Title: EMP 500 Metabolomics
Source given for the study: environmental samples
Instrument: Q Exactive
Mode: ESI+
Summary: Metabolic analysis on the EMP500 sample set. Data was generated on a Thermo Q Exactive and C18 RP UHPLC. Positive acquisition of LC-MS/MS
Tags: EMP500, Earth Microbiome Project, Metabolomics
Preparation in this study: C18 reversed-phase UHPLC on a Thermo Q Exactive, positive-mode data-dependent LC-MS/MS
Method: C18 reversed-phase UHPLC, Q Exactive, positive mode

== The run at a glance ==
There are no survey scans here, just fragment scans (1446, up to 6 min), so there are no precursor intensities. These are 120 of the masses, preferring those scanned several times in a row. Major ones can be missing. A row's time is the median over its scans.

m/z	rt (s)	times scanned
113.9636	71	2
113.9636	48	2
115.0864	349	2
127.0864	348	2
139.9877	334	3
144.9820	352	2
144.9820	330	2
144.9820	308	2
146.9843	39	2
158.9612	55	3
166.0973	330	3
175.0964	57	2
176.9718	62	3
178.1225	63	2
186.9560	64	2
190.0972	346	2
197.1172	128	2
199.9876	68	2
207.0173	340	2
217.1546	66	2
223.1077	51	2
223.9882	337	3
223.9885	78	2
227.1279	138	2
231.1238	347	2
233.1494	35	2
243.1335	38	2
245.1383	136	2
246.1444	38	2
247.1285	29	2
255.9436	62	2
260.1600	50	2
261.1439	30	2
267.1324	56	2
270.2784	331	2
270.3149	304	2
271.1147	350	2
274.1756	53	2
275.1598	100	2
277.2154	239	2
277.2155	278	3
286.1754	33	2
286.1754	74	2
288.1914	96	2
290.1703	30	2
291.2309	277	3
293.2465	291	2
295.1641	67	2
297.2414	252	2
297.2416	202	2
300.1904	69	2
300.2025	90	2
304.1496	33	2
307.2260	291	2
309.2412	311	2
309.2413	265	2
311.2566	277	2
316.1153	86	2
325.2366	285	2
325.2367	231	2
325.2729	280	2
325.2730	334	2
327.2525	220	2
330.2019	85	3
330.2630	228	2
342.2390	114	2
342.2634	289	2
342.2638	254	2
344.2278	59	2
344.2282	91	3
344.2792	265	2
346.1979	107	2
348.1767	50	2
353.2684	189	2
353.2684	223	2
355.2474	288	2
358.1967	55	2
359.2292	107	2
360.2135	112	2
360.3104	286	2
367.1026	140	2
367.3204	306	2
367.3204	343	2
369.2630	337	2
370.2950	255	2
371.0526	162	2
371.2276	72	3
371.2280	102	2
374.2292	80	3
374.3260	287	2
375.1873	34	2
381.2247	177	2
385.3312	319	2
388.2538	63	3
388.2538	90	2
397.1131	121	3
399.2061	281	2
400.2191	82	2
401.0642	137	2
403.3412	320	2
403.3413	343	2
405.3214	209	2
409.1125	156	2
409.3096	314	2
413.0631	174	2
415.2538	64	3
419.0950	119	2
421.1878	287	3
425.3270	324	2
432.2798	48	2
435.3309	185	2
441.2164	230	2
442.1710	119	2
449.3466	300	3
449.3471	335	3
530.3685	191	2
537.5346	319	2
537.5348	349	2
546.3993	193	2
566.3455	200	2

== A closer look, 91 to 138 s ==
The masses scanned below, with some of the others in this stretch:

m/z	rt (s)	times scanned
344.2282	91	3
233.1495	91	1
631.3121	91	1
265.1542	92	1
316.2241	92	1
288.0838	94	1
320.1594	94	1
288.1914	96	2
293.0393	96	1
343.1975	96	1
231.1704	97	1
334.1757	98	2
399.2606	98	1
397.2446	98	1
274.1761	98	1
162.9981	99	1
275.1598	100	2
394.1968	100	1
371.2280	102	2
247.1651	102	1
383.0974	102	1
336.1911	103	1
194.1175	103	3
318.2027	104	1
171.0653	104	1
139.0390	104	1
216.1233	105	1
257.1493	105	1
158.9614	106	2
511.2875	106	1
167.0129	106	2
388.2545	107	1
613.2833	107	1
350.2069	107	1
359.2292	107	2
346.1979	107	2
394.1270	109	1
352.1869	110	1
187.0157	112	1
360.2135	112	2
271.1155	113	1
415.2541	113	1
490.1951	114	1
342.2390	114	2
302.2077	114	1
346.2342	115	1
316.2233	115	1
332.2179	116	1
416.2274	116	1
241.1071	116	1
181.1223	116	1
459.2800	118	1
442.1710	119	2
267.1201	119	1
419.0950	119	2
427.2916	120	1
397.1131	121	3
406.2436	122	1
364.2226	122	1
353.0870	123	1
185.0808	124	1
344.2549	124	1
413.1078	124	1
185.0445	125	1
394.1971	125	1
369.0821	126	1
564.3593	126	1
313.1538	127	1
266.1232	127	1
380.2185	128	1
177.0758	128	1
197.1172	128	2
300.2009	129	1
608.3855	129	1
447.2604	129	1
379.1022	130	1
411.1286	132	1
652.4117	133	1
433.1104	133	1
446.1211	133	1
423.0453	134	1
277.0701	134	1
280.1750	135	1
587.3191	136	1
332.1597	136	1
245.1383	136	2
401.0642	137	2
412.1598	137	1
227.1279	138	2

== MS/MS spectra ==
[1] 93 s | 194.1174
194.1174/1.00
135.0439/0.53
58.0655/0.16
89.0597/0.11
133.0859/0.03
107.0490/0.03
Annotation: [M]+ of C11H16NO2; best candidate, uncertain: (4-carboxyphenyl)methyl-trimethylazanium, C[N+](C)(C)Cc1ccc(C(=O)O)cc1.
Peak assignments: 194.1174 C11H16NO2+ precursor; 135.0439 C8H7O2+ (loss of C3H9N); 107.0490 C7H7O+ (loss of C4H9NO); 58.0655 C3H8N+
Structure candidates for C11H16NO2 [M]+, most likely first: (4-carboxyphenyl)methyl-trimethylazanium, C[N+](C)(C)Cc1ccc(C(=O)O)cc1, p=0.56; (3-carboxyphenyl)methyl-trimethylazanium, C[N+](C)(C)Cc1cccc(C(=O)O)c1, p=0.06; none of these, p=0.38

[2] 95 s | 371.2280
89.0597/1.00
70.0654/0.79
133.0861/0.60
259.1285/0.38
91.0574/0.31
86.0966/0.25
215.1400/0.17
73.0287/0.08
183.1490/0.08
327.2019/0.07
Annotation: C17H31N4O5+; most likely C17H30N4O5 as [M+H]+. No structure assigned.
Peak assignments: 327.2019 C15H27N4O4+ (loss of C2H4O); 259.1285 C11H19N2O5+; 215.1400 C10H19N2O3+; 183.1490 C10H19N2O+; 86.0966 C5H12N+; 73.0287 C3H5O2+; 70.0654 C4H8N+

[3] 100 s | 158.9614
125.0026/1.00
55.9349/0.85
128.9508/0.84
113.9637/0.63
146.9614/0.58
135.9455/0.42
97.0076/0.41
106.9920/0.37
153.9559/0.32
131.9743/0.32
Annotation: Likely salt cluster ion.

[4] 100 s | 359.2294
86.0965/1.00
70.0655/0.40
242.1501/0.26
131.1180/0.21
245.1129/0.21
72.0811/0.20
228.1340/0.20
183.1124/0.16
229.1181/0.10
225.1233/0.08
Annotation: [M+H]+ of C16H30N4O5; a weak lead is Ile-Gln-Val, CCC(C)C(N)C(=O)NC(CCC(N)=O)C(=O)NC(C(=O)O)C(C)C or something close to it. Class: Carboxylic acids and derivatives.
Peak assignments: 245.1129 C10H17N2O5+; 242.1501 C11H20N3O3+; 229.1181 C10H17N2O4+; 228.1340 C10H18N3O3+; 225.1233 C11H17N2O3+; 183.1124 C9H15N2O2+; 131.1180 C6H15N2O+; 86.0965 C5H12N+; 72.0811 C4H10N+; 70.0655 C4H8N+
Structure candidates for C16H30N4O5 [M+H]+, most likely first: Ile-Gln-Val, CCC(C)C(N)C(=O)NC(CCC(N)=O)C(=O)NC(C(=O)O)C(C)C, p=0.38; Leu-Gln-Val, CC(C)CC(N)C(=O)NC(CCC(N)=O)C(=O)NC(C(=O)O)C(C)C, p=0.11; none of these, p=0.51

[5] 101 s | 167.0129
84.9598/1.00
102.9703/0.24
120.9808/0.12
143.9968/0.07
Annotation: Likely inorganic or metal-containing ion.

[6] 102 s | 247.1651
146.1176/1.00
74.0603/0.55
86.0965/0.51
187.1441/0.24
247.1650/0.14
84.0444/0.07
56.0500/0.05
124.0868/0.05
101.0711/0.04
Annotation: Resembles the [M+H]+ spectrum of Thr-Ile (CCC(C)C(NC(=O)C(N)C(C)O)C(=O)O, m/z 233.1496); the precursor differs by +CH2. Formula C11H22N2O4, [M+H]+. Suggests one more CH2 (methylated form or homolog). Treat the relationship as a lead only.
Peak assignments: 247.1650 C11H23N2O4+ precursor; 187.1441 C9H19N2O2+ (loss of C2H4O2); 146.1176 C7H16NO2+; 101.0711 C4H9N2O+; 86.0965 C5H12N+; 84.0444 C4H6NO+; 74.0603 C3H8NO+; 56.0500 C3H6N+

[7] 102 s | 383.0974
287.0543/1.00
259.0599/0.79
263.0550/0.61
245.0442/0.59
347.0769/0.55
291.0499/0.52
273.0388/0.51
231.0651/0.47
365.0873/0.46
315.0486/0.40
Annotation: C17H19O10+; most likely C17H18O10 as [M+H]+. No structure assigned.
Peak assignments: 365.0873 C17H17O9+ (loss of H2O); 347.0769 C17H15O8+ (loss of 2 H2O); 315.0486 C16H11O7+; 291.0499 C14H11O7+ (loss of C3H8O3); 287.0543 C15H11O6+; 273.0388 C14H9O6+; 263.0550 C13H11O6+; 259.0599 C14H11O5+; 245.0442 C13H9O5+; 231.0651 C13H11O4+

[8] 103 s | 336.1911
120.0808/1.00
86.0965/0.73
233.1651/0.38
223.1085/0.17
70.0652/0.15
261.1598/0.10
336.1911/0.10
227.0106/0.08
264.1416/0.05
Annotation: [M+H]+ of C17H25N3O4; a weak lead is Leu-Phe-Gly, CC(C)CC(N)C(=O)NC(Cc1ccccc1)C(=O)NCC(=O)O or something close to it. Class: Polypeptides.
Peak assignments: 336.1911 C17H26N3O4+ precursor; 261.1598 C15H21N2O2+ (loss of C2H5NO2); 233.1651 C14H21N2O+; 223.1085 C11H15N2O3+; 120.0808 C8H10N+; 86.0965 C5H12N+; 70.0652 C4H8N+
Structure candidates for C17H25N3O4 [M+H]+, most likely first: Leu-Phe-Gly, CC(C)CC(N)C(=O)NC(Cc1ccccc1)C(=O)NCC(=O)O, p=0.38; Ile-Phe-Gly, CCC(C)C(N)C(=O)NC(Cc1ccccc1)C(=O)NCC(=O)O, p=0.07; none of these, p=0.55

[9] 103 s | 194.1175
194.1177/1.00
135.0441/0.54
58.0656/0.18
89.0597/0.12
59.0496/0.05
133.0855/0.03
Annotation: [M]+ of C11H16NO2; best candidate, uncertain: (4-carboxyphenyl)methyl-trimethylazanium, C[N+](C)(C)Cc1ccc(C(=O)O)cc1.
Peak assignments: 194.1177 C11H16NO2+ precursor; 135.0441 C8H7O2+ (loss of C3H9N); 59.0496 C3H7O+; 58.0656 C3H8N+
Structure candidates for C11H16NO2 [M]+, most likely first: (4-carboxyphenyl)methyl-trimethylazanium, C[N+](C)(C)Cc1ccc(C(=O)O)cc1, p=0.56; (3-carboxyphenyl)methyl-trimethylazanium, C[N+](C)(C)Cc1cccc(C(=O)O)c1, p=0.06; none of these, p=0.38

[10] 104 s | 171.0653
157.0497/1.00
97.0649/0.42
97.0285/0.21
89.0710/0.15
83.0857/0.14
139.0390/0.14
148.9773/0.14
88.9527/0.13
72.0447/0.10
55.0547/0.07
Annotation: C8H11O4+; most likely C8H10O4 as [M+H]+. No structure assigned.
Peak assignments: 157.0497 C7H9O4+ (loss of CH2); 139.0390 C7H7O3+ (loss of CH4O); 97.0649 C6H9O+ (loss of C2H2O3); 97.0285 C5H5O2+ (loss of C3H6O2); 83.0857 C6H11+ (loss of C2O4); 55.0547 C4H7+
Structure candidates for C8H10O4 [M+H]+, most likely first: methyl 2,5-dimethyl-4-oxofuran-3-carboxylate, COC(=O)C1=C(C)OC(C)C1=O, p=0.18; methyl 2-hydroxy-6-oxocyclohexene-1-carboxylate, COC(=O)C1=C(O)CCCC1=O, p=0.11; methyl 3-ethyl-5-oxo-2H-furan-4-carboxylate, CCC1=C(C(=O)OC)C(=O)OC1, p=0.03; none of these, p=0.68

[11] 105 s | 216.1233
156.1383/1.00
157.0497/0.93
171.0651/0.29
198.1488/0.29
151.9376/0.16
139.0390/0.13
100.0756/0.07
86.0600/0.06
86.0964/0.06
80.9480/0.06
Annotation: Best ion formula, uncertain: C10H18NO4+.
Peak assignments: 171.0651 C8H11O4+ (loss of C2H7N); 157.0497 C7H9O4+ (loss of C3H9N); 139.0390 C7H7O3+; 100.0756 C5H10NO+; 86.0964 C5H12N+; 86.0600 C4H8NO+

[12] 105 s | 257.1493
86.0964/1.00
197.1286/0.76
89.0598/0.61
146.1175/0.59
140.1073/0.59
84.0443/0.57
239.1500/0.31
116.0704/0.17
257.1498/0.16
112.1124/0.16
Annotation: Ion formula C12H21N2O4+; adduct and structure open. Class: Carboxylic acids and derivatives.
Peak assignments: 257.1498 C12H21N2O4+ precursor; 197.1286 C10H17N2O2+ (loss of C2H4O2); 146.1175 C7H16NO2+; 140.1073 C8H14NO+; 116.0704 C5H10NO2+; 112.1124 C7H14N+; 89.0598 C4H9O2+; 86.0964 C5H12N+; 84.0443 C4H6NO+
Structure candidates for C12H20N2O4 [M+H]+, most likely first: Pyroglutamylleucine methyl ester, COC(=O)C(CC(C)C)NC(=O)C1CCC(=O)N1, p=0.18; none of these, p=0.82

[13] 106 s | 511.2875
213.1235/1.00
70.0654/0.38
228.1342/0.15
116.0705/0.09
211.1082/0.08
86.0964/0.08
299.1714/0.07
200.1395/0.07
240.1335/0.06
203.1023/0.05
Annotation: C23H39N6O7+; most likely C23H38N6O7 as [M+H]+. No structure assigned. Class: Polypeptides.
Peak assignments: 299.1714 C13H23N4O4+; 240.1335 C11H18N3O3+; 228.1342 C10H18N3O3+; 213.1235 C10H17N2O3+; 211.1082 C10H15N2O3+; 203.1023 C8H15N2O4+; 200.1395 C9H18N3O2+; 116.0705 C5H10NO2+; 86.0964 C5H12N+; 70.0654 C4H8N+

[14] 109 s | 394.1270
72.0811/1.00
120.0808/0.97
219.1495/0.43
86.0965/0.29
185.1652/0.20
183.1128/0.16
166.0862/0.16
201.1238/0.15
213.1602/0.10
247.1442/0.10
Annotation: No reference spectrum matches. Tentative formulas, best first: C14H24N3O8S+ 0.31. By mass alone: 120.0808 C8H10N+, 86.0965 C5H12N+, 72.0811 C4H10N+. Often a marker: 120.0808 (phenylalanine immonium), 86.0965 (leucine or isoleucine immonium); isomers are possible.

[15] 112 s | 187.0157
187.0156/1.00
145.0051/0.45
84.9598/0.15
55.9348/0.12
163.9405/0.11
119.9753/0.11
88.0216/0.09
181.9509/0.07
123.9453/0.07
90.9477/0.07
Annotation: Likely inorganic or metal-containing ion.

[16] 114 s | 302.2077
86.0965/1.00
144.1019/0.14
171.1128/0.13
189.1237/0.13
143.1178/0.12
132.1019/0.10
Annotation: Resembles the [M+H]+ spectrum of Leucylvaline (CC(C)CC(N)C(=O)NC(C(=O)O)C(C)C, m/z 231.1703); the precursor differs by +C3H5NO. Formula C14H27N3O4, [M+H]+. Treat the relationship as a lead only.
Peak assignments: 189.1237 C8H17N2O3+; 143.1178 C7H15N2O+; 132.1019 C6H14NO2+; 86.0965 C5H12N+

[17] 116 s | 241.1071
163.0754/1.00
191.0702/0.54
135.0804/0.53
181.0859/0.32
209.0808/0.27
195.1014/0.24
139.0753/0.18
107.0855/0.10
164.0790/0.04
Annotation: C12H17O5+; most likely C12H16O5 as [M+H]+. No structure assigned.
Peak assignments: 209.0808 C11H13O4+ (loss of CH4O); 195.1014 C11H15O3+ (loss of CH2O2); 191.0702 C11H11O3+; 181.0859 C10H13O3+ (loss of C2H4O2); 163.0754 C10H11O2+ (loss of C2H6O3); 139.0753 C8H11O2+; 135.0804 C9H11O+; 107.0855 C8H11+

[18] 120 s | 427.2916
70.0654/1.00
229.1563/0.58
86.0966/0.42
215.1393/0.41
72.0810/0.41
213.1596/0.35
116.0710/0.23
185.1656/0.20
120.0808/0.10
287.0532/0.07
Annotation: C21H39N4O5+; most likely C21H38N4O5 as [M+H]+. No structure assigned.
Peak assignments: 229.1563 C14H19N3+•; 215.1393 C10H19N2O3+; 213.1596 C11H21N2O2+; 185.1656 C10H21N2O+; 120.0808 C8H10N+; 116.0710 C5H10NO2+; 86.0966 C5H12N+; 72.0810 C4H10N+; 70.0654 C4H8N+

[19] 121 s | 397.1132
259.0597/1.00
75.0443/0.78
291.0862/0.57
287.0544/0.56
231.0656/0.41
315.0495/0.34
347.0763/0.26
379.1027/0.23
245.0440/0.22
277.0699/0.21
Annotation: C18H21O10+; most likely C18H20O10 as [M+H]+. No structure assigned.
Peak assignments: 379.1027 C18H19O9+ (loss of H2O); 347.0763 C17H15O8+; 315.0495 C16H11O7+; 291.0862 C15H15O6+; 287.0544 C15H11O6+; 277.0699 C14H13O6+; 259.0597 C14H11O5+; 245.0440 C13H9O5+; 231.0656 C13H11O4+; 75.0443 C3H7O2+

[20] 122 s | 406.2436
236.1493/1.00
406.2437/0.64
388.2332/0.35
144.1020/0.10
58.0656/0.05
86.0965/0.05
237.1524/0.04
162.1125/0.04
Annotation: C19H36NO8+; most likely C19H35NO8 as [M+H]+. No structure assigned. Class: Fatty Acyls.
Peak assignments: 406.2437 C19H36NO8+ precursor; 388.2332 C19H34NO7+ (loss of H2O); 236.1493 C10H22NO5+; 162.1125 C7H16NO3+; 144.1020 C7H14NO2+; 86.0965 C5H12N+; 58.0656 C3H8N+

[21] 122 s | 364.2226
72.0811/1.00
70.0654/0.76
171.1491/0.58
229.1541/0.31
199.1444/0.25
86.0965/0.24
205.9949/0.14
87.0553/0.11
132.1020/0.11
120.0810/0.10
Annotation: C19H30N3O4+; most likely C19H29N3O4 as [M+H]+. No structure assigned. Class: Polypeptides.
Peak assignments: 229.1541 C11H21N2O3+; 199.1444 C10H19N2O2+; 171.1491 C9H19N2O+; 132.1020 C6H14NO2+; 120.0810 C8H10N+; 87.0553 C3H7N2O+; 86.0965 C5H12N+; 72.0811 C4H10N+; 70.0654 C4H8N+
Structure candidates for C19H29N3O4 [M+H]+, most likely first: Val-Val-Phe, CC(C)C(N)C(=O)NC(C(=O)NC(Cc1ccccc1)C(=O)O)C(C)C, p=0.18; none of these, p=0.82

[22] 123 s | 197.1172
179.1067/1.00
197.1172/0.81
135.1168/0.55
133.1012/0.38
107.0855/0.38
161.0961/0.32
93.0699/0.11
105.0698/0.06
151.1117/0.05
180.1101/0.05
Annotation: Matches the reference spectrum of Loliolide. Formula C11H16O3, ion [M+H]+, structure CC1(C)CC(O)CC2(C)OC(=O)C=C12. A positional isomer or stereoisomer could give the same spectrum. (Benzofurans).
Peak assignments: 197.1172 C11H17O3+ precursor; 179.1067 C11H15O2+ (loss of H2O); 161.0961 C11H13O+ (loss of 2 H2O); 151.1117 C10H15O+ (loss of CH2O2); 135.1168 C10H15+ (loss of CH2O3); 133.1012 C10H13+ (loss of CH2O2 + H2O); 107.0855 C8H11+ (loss of C3H6O3); 105.0698 C8H9+ (loss of C3H8O3); 93.0699 C7H9+

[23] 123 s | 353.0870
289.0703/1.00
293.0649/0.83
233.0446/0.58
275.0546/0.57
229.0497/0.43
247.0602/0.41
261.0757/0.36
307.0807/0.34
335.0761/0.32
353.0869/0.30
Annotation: C16H17O9+; most likely C16H16O9 as [M+H]+. No structure assigned.
Peak assignments: 353.0869 C16H17O9+ precursor; 335.0761 C16H15O8+ (loss of H2O); 307.0807 C15H15O7+ (loss of CH2O2); 293.0649 C14H13O7+ (loss of C2H4O2); 289.0703 C15H13O6+ (loss of CH2O2 + H2O); 275.0546 C14H11O6+ (loss of C2H6O3); 261.0757 C14H13O5+ (loss of C2H4O4); 247.0602 C13H11O5+; 233.0446 C12H9O5+; 229.0497 C13H9O4+

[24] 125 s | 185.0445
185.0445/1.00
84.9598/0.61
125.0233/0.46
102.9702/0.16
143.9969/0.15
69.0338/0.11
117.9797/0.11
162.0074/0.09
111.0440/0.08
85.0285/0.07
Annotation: C8H9O5+; most likely C8H8O5 as [M+H]+. No structure assigned.

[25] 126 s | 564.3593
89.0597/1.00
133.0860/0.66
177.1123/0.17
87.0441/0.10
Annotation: Neutral formula C24H50O13 ([M+NH4]+); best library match dodecaethylene glycol, SMILES O(CCOCCOCCOCCO)CCOCCOCCOCCOCCOCCOCCOCCO. Class: Organooxygen compounds.
Peak assignments: 177.1123 C8H17O4+ (piece *CCOCCOCCOCCO); 133.0860 C6H13O3+ (piece *CCOCCOCCO); 89.0597 C4H9O2+ (piece *CCOCCO); 87.0441 C4H7O2+

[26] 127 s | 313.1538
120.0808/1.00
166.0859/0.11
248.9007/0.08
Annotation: Level 2: Phe-Phe | C18H20N2O3 | [M+H]+ | NC(Cc1ccccc1)C(=O)NC(Cc1ccccc1)C(=O)O. Compound class: Organic acids and derivatives > Carboxylic acids and derivatives.
Peak assignments: 166.0859 C9H12NO2+ (piece *NC(Cc1ccccc1)C(=O)O); 120.0808 C8H10N+ phenylalanine immonium

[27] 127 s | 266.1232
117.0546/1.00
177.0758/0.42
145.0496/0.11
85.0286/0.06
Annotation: Best ion formula, uncertain: C10H20NO7+.
Peak assignments: 177.0758 C7H13O5+ (loss of C3H7NO2); 145.0496 C6H9O4+; 117.0546 C5H9O3+; 85.0286 C4H5O2+

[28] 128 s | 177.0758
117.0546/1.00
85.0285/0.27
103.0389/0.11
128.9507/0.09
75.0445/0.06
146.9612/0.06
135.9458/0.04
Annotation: C7H13O5+; most likely C7H12O5 as [M+H]+. No structure assigned.
Peak assignments: 117.0546 C5H9O3+ (loss of C2H4O2); 103.0389 C4H7O3+ (loss of C3H6O2); 85.0285 C4H5O2+ (loss of C3H8O3); 75.0445 C3H7O2+
Structure candidates for C7H12O5 [M+H]+, most likely first: Glyceryl diacetate, CC(=O)OCC(CO)OC(C)=O, p=0.11; none of these, p=0.89

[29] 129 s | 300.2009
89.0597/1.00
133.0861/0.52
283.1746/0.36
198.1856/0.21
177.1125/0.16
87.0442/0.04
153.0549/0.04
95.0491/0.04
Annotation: C12H26O7, seen as [M+NH4]+; assigned to Hexaethylene glycol, OCCOCCOCCOCCOCCOCCO. Class: Organooxygen compounds.
Peak assignments: 283.1746 C12H27O7+ (loss of NH3); 153.0549 C8H9O3+; 133.0861 C6H13O3+ (piece *CCOCCOCCO); 95.0491 C6H7O+; 89.0597 C4H9O2+ (piece *CCOCCO); 87.0442 C4H7O2+
Structure candidates for C12H26O7 [M+NH4]+, most likely first: Hexaethylene glycol, OCCOCCOCCOCCOCCOCCO, p=0.92; none of these, p=0.08

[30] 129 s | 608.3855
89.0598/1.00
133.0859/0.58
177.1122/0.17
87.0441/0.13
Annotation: Formula C26H54O14, ion [M+NH4]+. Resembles HO-PEG13-OH (OCCOCCOCCOCCOCCOCCOCCOCCOCCOCCOCCOCCOCCO) but not peak for peak; possibly an isomer.
Peak assignments: 177.1122 C8H17O4+; 133.0859 C6H13O3+; 89.0598 C4H9O2+; 87.0441 C4H7O2+

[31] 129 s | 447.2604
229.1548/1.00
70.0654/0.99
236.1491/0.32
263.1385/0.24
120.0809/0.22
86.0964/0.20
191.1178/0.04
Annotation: C23H35N4O5+; most likely C23H34N4O5 as [M+H]+. No structure assigned. Class: Polypeptides.
Peak assignments: 263.1385 C14H19N2O3+; 236.1491 C10H22NO5+; 229.1548 C11H21N2O3+; 191.1178 C11H15N2O+; 120.0809 C8H10N+; 86.0964 C5H12N+; 70.0654 C4H8N+

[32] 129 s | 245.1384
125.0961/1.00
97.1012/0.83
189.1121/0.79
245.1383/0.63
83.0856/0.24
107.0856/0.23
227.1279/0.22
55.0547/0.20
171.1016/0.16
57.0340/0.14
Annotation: Ion formula C12H21O5+; adduct and structure open.
Peak assignments: 245.1383 C12H21O5+ precursor; 227.1279 C12H19O4+ (loss of H2O); 189.1121 C9H17O4+ (loss of C3H4O); 171.1016 C9H15O3+ (loss of C3H6O2); 125.0961 C8H13O+; 107.0856 C8H11+; 97.1012 C7H13+; 83.0856 C6H11+; 57.0340 C3H5O+; 55.0547 C4H7+

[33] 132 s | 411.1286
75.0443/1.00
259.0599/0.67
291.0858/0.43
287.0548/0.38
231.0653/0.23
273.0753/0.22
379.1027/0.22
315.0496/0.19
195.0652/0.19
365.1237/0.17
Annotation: C19H23O10+; most likely C19H22O10 as [M+H]+. No structure assigned.
Peak assignments: 379.1027 C18H19O9+ (loss of CH4O); 365.1237 C18H21O8+ (loss of CH2O2); 315.0496 C16H11O7+; 291.0858 C15H15O6+; 273.0753 C15H13O5+; 259.0599 C14H11O5+; 231.0653 C13H11O4+; 195.0652 C10H11O4+; 75.0443 C3H7O2+

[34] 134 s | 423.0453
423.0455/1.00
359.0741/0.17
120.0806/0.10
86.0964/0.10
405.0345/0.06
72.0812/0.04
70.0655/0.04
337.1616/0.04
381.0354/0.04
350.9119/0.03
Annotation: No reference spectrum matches. Tentative formulas, best first: C19H21BrClN2O2+ 0.55. Top candidate: [M+H]+ of C19H20BrClN2O2. If C19H21BrClN2O2+: assigned product ions: 405.0345 C19H19BrClN2O+, 381.0354 C17H19BrClN2O+, 359.0741 C18H20BrN2O+, 120.0806 C8H10N+, 86.0964 C5H12N+, 72.0812 C4H10N+, 70.0655 C4H8N+. Mass differences fit H2O to 405.0345, C2H2O to 381.0354.

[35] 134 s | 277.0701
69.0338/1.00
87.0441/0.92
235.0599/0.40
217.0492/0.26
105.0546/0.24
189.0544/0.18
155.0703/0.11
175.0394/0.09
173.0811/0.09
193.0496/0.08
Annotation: Best ion formula, uncertain: C14H13O6+.
Peak assignments: 235.0599 C12H11O5+ (loss of C2H2O); 217.0492 C12H9O4+ (loss of C2H4O2); 193.0496 C10H9O4+ (loss of C4H4O2); 189.0544 C11H9O3+ (loss of C3H4O3); 175.0394 C10H7O3+; 87.0441 C4H7O2+; 69.0338 C4H5O+

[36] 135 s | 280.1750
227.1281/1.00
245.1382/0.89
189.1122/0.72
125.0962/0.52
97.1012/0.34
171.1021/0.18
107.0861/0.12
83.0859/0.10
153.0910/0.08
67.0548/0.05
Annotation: C12H26NO6+; most likely C12H22O6 as [M+NH4]+. No structure assigned.
Peak assignments: 245.1382 C12H21O5+ (loss of H2O + NH3); 227.1281 C12H19O4+ (loss of 2 H2O + NH3); 189.1122 C9H17O4+ (loss of C3H9NO2); 171.1021 C9H15O3+; 153.0910 C9H13O2+; 125.0962 C8H13O+; 107.0861 C8H11+; 97.1012 C7H13+; 83.0859 C6H11+; 67.0548 C5H7+

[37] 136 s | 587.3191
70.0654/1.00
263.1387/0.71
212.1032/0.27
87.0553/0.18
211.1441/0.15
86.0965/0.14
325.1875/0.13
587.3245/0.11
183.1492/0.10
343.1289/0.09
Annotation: C29H43N6O7+; most likely C29H42N6O7 as [M+H]+. No structure assigned. Class: Peptidomimetics.
Peak assignments: 587.3245 C29H43N6O7+ precursor; 343.1289 C18H19N2O5+; 325.1875 C15H25N4O4+; 263.1387 C14H19N2O3+; 212.1032 C9H14N3O3+; 211.1441 C11H19N2O2+; 183.1492 C10H19N2O+; 87.0553 C3H7N2O+; 86.0965 C5H12N+; 70.0654 C4H8N+

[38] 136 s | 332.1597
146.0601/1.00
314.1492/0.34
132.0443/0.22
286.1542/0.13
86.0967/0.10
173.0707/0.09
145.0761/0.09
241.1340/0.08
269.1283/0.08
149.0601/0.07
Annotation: C17H22N3O4+; most likely C17H21N3O4 as [M+H]+. No structure assigned.
Peak assignments: 314.1492 C17H20N3O3+ (loss of H2O); 286.1542 C16H20N3O2+ (loss of CH2O2); 269.1283 C16H17N2O2+ (loss of CH5NO2); 241.1340 C15H17N2O+ (loss of C2H5NO3); 173.0707 C10H9N2O+; 149.0601 C9H9O2+; 146.0601 C9H8NO+; 145.0761 C9H9N2+; 132.0443 C8H6NO+; 86.0967 C5H12N+
Structure candidates for C17H21N3O4 [M+H]+, most likely first: CC(C)CC1NC(=O)C2CC3(O)c4ccccc4NC3ON2C1=O (in silico), p=0.06; CC(C)CC1NC(=O)C2(O)CC3(O)c4ccccc4NC3N2C1=O (in silico), p=0.05; none of these, p=0.89

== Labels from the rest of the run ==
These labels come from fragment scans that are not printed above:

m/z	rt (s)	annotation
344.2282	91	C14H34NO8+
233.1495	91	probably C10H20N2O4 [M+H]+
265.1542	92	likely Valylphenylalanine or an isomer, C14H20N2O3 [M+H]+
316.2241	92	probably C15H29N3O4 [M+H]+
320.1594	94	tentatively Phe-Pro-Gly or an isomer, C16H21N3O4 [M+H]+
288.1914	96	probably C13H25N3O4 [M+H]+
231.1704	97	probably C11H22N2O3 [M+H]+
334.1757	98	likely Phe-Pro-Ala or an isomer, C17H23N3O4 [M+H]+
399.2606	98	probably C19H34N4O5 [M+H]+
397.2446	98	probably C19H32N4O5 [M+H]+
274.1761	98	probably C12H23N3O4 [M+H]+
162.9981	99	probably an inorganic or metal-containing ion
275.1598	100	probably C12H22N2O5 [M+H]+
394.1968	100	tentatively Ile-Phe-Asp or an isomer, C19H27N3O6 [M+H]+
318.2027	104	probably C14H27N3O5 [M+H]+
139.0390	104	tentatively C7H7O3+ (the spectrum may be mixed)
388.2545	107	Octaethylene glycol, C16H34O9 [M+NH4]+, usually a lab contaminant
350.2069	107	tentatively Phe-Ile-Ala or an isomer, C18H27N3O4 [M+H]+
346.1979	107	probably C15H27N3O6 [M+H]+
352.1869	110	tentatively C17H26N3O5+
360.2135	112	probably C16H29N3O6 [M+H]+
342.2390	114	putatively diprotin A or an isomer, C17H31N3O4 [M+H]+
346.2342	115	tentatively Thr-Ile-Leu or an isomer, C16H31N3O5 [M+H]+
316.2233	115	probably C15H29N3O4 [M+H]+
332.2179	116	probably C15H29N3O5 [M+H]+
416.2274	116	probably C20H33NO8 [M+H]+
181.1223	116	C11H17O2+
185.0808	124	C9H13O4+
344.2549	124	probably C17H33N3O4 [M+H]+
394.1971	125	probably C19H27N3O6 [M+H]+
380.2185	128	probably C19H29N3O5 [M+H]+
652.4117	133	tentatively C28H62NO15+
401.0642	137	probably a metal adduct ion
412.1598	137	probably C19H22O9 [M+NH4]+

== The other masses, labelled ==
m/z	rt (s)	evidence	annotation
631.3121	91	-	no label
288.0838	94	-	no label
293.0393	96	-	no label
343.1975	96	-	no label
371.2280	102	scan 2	probably C17H30N4O5 [M+H]+
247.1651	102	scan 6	probably C11H22N2O4 [M+H]+
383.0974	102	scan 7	probably C17H18O10 [M+H]+
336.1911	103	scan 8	tentatively Leu-Phe-Gly or an isomer, C17H25N3O4 [M+H]+
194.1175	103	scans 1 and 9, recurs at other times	tentatively (4-carboxyphenyl)methyl-trimethylazanium, C11H16NO2 [M]+, usually a lab contaminant (perhaps background, or a peak's tail)
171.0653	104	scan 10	probably C8H10O4 [M+H]+
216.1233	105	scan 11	tentatively C10H18NO4+
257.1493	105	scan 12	C12H21N2O4+
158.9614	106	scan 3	probably a salt cluster ion
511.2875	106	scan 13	probably C23H38N6O7 [M+H]+
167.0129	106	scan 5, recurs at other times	probably an inorganic or metal-containing ion (perhaps background, or a peak's tail)
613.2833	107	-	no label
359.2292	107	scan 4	tentatively Ile-Gln-Val or an isomer, C16H30N4O5 [M+H]+
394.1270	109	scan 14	no label
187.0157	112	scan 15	probably an inorganic or metal-containing ion
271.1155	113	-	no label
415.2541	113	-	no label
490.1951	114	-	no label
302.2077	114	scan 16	probably C14H27N3O4 [M+H]+
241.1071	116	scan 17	probably C12H16O5 [M+H]+
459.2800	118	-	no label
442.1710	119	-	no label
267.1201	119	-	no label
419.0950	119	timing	probably [M+Na]+ of the molecule that gives 397.1131 (C18H20O10)
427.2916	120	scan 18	probably C21H38N4O5 [M+H]+
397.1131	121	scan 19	probably C18H20O10 [M+H]+
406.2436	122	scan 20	probably C19H35NO8 [M+H]+
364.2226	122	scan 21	probably C19H29N3O4 [M+H]+
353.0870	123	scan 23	probably C16H16O9 [M+H]+
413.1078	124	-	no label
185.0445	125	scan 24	probably C8H8O5 [M+H]+
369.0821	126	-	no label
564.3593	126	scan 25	putatively dodecaethylene glycol, C24H50O13 [M+NH4]+, usually a lab contaminant
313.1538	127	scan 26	putatively Phe-Phe, C18H20N2O3 [M+H]+
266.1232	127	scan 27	tentatively C10H20NO7+
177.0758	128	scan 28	probably C7H12O5 [M+H]+
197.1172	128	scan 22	putatively Loliolide, C11H16O3 [M+H]+
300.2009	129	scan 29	Hexaethylene glycol, C12H26O7 [M+NH4]+, usually a lab contaminant
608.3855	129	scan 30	tentatively HO-PEG13-OH or an isomer, C26H54O14 [M+NH4]+, usually a lab contaminant
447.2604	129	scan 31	probably C23H34N4O5 [M+H]+
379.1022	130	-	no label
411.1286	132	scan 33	probably C19H22O10 [M+H]+
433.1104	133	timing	probably [M+Na]+ of the molecule that gives 411.1286 (C19H22O10)
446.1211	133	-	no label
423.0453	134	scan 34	no label
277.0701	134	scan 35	tentatively C14H13O6+
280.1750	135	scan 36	probably C12H22O6 [M+NH4]+
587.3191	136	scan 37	probably C29H42N6O7 [M+H]+
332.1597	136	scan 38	probably C17H21N3O4 [M+H]+
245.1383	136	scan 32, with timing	probably [M+H-H2O]+ of the molecule that gives 280.1750 (C12H22O6)
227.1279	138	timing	probably [M+H-2H2O]+ of the molecule that gives 280.1750 (C12H22O6)

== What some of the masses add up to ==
- At 121 s, 2 masses probably come from one molecule, C18H20O10: 397.1131 [M+H]+ and 419.0950 [M+Na]+.
- At 132 s, 2 masses probably come from one molecule, C19H22O10: 411.1286 [M+H]+ and 433.1104 [M+Na]+.
- At 135 s, 3 masses probably come from one molecule, C12H22O6: 280.1750 [M+NH4]+, 245.1383 [M+H-H2O]+ and 227.1279 [M+H-2H2O]+.